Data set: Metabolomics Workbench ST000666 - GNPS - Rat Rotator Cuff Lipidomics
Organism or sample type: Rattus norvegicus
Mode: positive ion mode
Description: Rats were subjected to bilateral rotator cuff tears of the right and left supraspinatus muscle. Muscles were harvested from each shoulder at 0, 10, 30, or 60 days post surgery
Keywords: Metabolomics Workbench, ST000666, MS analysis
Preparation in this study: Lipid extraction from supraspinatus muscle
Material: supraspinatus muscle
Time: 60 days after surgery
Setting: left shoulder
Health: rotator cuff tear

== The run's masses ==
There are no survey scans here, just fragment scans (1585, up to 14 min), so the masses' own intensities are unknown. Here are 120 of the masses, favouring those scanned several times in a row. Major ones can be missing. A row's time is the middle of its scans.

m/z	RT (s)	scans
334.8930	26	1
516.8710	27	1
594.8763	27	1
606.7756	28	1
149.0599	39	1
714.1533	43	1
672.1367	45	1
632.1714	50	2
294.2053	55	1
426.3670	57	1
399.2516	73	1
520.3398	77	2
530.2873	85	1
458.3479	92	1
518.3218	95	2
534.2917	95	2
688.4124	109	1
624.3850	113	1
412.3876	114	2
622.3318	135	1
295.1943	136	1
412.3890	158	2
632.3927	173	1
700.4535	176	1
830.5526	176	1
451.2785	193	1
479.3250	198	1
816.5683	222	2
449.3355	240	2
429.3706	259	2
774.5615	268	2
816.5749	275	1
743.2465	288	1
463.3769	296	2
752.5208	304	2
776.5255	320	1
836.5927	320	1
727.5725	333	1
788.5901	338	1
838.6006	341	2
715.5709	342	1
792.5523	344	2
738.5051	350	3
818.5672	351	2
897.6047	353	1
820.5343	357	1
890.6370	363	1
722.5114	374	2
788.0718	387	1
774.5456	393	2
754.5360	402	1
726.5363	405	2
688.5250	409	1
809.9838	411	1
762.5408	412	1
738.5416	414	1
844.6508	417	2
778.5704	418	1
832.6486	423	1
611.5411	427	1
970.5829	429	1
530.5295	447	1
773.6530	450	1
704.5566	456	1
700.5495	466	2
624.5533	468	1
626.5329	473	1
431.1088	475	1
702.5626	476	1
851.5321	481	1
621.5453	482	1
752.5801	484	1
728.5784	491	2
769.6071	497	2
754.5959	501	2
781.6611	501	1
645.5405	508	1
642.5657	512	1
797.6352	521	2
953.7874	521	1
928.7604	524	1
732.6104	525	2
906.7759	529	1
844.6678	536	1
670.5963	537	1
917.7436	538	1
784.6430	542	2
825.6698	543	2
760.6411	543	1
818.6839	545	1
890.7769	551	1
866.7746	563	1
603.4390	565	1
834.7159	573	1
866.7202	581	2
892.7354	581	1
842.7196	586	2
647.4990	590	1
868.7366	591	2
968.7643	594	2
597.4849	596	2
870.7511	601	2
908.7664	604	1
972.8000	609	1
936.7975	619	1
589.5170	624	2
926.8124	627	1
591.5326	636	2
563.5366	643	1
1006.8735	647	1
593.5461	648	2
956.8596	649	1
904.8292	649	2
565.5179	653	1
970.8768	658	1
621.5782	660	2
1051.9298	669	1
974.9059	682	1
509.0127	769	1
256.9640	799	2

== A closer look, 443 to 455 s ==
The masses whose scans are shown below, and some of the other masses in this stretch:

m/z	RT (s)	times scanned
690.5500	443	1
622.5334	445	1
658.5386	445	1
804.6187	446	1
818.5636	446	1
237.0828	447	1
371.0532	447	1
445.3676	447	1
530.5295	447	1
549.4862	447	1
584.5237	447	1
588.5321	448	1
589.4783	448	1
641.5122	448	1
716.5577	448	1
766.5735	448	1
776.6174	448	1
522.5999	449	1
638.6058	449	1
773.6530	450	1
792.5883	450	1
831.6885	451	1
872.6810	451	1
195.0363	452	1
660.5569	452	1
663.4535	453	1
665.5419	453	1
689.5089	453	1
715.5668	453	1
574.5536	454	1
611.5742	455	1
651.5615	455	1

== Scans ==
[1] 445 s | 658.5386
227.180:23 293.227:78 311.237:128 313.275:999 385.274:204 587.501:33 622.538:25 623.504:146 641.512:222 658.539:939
Level 3: DG 16:0_22:6 | C41H68O5 | [M+NH4]+. Chain lengths come from the fragments; sn-positions and double-bond positions are open.
Assigned peaks:
293.227: C22H29+
311.237: C22H31O+
313.275: C19H37O3+
385.274: C25H37O3+
623.504: C41H67O4+
641.512: C41H69O5+
658.539: C41H72NO5+ (precursor)

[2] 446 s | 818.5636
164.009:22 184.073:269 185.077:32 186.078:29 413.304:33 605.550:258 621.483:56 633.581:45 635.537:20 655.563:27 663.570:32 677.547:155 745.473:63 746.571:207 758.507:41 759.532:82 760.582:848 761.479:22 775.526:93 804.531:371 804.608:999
Tentative composition C47H81NO8P+. This scan alone may not settle the call.

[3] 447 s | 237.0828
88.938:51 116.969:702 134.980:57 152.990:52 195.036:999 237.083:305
Reads as inorganic or metal-containing ion.

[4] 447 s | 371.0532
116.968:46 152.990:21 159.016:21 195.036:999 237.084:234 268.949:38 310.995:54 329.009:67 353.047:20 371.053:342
Ranked ion formulas (unconfirmed): C14H15N2O8S+, score 0.55. If right, neutral C14H14N2O8S, [M+H]+. If C14H15N2O8S+: peaks explained: 329.009 C11H9N2O8S+, 310.995 C11H7N2O7S+.

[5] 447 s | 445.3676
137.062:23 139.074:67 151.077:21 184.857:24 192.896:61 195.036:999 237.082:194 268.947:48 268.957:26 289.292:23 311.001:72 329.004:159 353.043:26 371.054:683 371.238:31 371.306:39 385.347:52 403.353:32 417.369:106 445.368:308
The ion is C29H49O3+. This scan alone may not settle the call. Some main peaks are unassigned, so the spectrum may be mixed.

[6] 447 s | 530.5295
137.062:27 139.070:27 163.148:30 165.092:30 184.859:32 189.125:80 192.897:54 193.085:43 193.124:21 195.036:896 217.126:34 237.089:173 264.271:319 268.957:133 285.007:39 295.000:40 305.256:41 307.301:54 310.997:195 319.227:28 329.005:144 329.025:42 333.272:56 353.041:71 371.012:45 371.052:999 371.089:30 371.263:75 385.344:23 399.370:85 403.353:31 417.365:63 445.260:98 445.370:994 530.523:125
Tentative composition C36H68NO+. This scan alone may not settle the call. Some main peaks are unassigned, so the spectrum may be mixed.

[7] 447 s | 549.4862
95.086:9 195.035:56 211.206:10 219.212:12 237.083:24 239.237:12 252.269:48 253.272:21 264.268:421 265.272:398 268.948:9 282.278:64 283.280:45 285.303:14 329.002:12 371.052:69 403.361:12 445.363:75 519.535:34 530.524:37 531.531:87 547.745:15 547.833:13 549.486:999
Tentative composition C35H65O4+. This ion alone may not settle the call.

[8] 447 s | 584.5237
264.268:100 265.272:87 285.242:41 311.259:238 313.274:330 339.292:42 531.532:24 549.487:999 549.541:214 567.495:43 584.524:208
diacylglycerol; DG 16:0_16:1; C35H66O5; [M+NH4]+.
Assigned peaks:
264.268: C18H34N+
285.242: C17H33O3+
311.259: C19H35O3+
313.274: C19H37O3+
339.292: C21H39O3+
549.487: C35H65O4+
567.495: C35H67O5+
584.524: C35H70NO5+ (precursor)

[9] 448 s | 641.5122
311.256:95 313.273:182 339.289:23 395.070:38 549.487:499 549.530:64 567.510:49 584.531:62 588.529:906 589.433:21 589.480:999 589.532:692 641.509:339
Comes out with scan 1, and together they fit one molecule, C41H68O5, as [M+NH4]+ there and [M+H]+ here. That would make the ion C41H69O5+.
Assigned peaks:
311.256: C19H35O3+
313.273: C19H37O3+
549.487: C35H65O4+
567.510: C39H67O2+
589.480: C37H65O5+
641.509: C41H69O5+ (precursor)

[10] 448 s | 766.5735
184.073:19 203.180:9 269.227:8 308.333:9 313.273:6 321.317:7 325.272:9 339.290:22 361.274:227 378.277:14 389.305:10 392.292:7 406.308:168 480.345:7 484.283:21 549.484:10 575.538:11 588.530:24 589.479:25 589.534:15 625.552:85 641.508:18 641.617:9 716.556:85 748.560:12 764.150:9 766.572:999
The ion is C44H81NO7P+.
Assigned peaks:
184.073: C5H15NO4P+
308.333: C21H42N+
339.290: C21H39O3+
361.274: C23H37O3+
378.277: C19H41NO4P+
389.305: C25H41O3+
406.308: C21H45NO4P+
484.283: C25H43NO6P+
549.484: C35H65O4+
575.538: C38H71O3+
625.552: C42H73O3+
641.508: C41H70O3P+
716.556: C40H79NO7P+
748.560: C44H79NO6P+
766.572: C44H81NO7P+ (precursor)

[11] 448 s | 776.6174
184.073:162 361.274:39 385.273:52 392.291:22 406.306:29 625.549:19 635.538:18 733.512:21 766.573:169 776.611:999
phosphatidylcholine; PC 35:0; C43H86NO8P; [M+H]+. Only the total of carbons and double bonds is known.
Assigned peaks:
184.073: C5H15NO4P+
361.274: C23H37O3+
392.291: C20H43NO4P+
406.306: C21H45NO4P+
635.538: C36H76O6P+
776.611: C43H87NO8P+ (precursor)

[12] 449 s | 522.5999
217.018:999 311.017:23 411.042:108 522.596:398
Tentative composition C36H76N+. This scan alone may not settle the call. Some main peaks are unassigned, so the spectrum may be mixed.

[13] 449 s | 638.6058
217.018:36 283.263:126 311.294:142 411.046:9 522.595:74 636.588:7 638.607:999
Tentative composition C40H80NO4+. This scan alone may not settle the call.
Assigned peaks:
283.263: C18H35O2+
311.294: C20H39O2+
522.595: C36H76N+
638.607: C40H80NO4+ (precursor)

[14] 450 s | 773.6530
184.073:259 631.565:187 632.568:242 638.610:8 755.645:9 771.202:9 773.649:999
Level 3: SM 39:1;O2 | C44H89N2O6P | [M+H]+. Only the total of carbons and double bonds is known.
Assigned peaks:
184.073: C5H15NO4P+
773.649: C44H90N2O6P+ (precursor)

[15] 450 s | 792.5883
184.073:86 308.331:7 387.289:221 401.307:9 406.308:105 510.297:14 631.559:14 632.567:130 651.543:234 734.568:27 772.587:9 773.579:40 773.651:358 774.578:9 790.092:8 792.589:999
Tentative composition C46H83NO7P+.

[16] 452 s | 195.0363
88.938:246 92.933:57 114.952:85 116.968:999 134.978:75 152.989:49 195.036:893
Reads as inorganic or metal-containing ion.

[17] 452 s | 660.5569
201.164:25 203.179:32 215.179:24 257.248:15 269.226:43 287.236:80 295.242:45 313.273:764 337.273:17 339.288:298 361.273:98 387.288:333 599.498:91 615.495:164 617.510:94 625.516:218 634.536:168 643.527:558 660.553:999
diacylglycerol; DG 38:5; C41H70O5; [M+NH4]+. Only the total of carbons and double bonds is known.
Assigned peaks:
203.179: C15H23+
269.226: C20H29+
287.236: C20H31O+
295.242: C22H31+
313.273: C19H37O3+
339.288: C21H39O3+
361.273: C23H37O3+
387.288: C25H39O3+
615.495: C39H67O5+
617.510: C39H69O5+
625.516: C41H69O4+
643.527: C41H71O5+
660.553: C41H74NO5+ (precursor)

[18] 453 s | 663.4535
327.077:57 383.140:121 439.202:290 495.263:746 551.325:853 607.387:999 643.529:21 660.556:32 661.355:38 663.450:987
[M+H]+, C42H63O4P, CC(C)(C)c1ccc(OP(=O)(Oc2ccc(C(C)(C)C)cc2C(C)(C)C)Oc2ccc(C(C)(C)C)cc2C(C)(C)C)c(C(C)(C)C)c1, Tris(2,4-di-tert-butylphenyl)phosphate [level 2] Stereochemistry is not determined.
Assigned peaks:
383.140: C22H24O4P+
439.202: C26H32O4P+
495.263: C30H40O4P+
551.325: C34H48O4P+
607.387: C38H56O4P+
663.450: C42H64O4P+ (precursor)

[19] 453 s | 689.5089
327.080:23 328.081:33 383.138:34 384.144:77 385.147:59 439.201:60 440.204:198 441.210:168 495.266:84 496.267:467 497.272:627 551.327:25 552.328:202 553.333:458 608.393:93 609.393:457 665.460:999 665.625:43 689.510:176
Tentative composition C43H70NaO5+. This ion alone may not settle the call. Some main peaks are unassigned, so the spectrum may be mixed.

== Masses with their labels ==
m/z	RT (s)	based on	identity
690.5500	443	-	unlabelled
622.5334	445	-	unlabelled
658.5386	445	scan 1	DG 16:0_22:6, C41H68O5 [M+NH4]+
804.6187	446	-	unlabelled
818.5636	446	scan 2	tentatively C47H81NO8P+
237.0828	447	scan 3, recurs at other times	probably an inorganic or metal-containing ion (perhaps background, or a peak's tail)
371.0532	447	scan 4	unlabelled
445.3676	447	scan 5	probably C29H49O3+ (the spectrum may be mixed)
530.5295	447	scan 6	tentatively C36H68NO+ (the spectrum may be mixed)
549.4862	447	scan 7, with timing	probably [M+H-H2O]+ of the molecule that gives 584.5237 (DG 16:0_16:1)
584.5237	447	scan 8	DG 16:0_16:1, C35H66O5 [M+NH4]+
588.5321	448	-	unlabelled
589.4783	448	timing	probably [M+Na]+ of the molecule that gives 584.5237 (DG 16:0_16:1)
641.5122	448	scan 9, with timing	probably [M+H]+ of the molecule that gives 658.5386 (DG 16:0_22:6)
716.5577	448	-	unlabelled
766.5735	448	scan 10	C44H81NO7P+
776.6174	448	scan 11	PC 35:0, C43H86NO8P [M+H]+
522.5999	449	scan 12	tentatively C36H76N+ (the spectrum may be mixed)
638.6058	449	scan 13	tentatively C40H80NO4+
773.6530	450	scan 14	SM 39:1;O2, C44H89N2O6P [M+H]+
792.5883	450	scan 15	tentatively C46H83NO7P+
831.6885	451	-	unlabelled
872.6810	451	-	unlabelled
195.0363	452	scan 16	probably an inorganic or metal-containing ion
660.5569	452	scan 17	DG 38:5, C41H70O5 [M+NH4]+
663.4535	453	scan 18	putatively Tris(2,4-di-tert-butylphenyl)phosphate, C42H63O4P [M+H]+, usually a lab contaminant
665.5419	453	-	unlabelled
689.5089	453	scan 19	tentatively C43H70NaO5+ (the spectrum may be mixed)
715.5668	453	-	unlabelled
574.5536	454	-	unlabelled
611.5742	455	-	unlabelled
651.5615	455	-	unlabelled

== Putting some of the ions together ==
- At 445 s, 2 masses probably come from one molecule, DG 16:0_22:6 (C41H68O5): 658.5386 [M+NH4]+ and 641.5122 [M+H]+.
- At 447 s, 3 masses probably come from one molecule, DG 16:0_16:1 (C35H66O5): 584.5237 [M+NH4]+, 589.4783 [M+Na]+ and 549.4862 [M+H-H2O]+.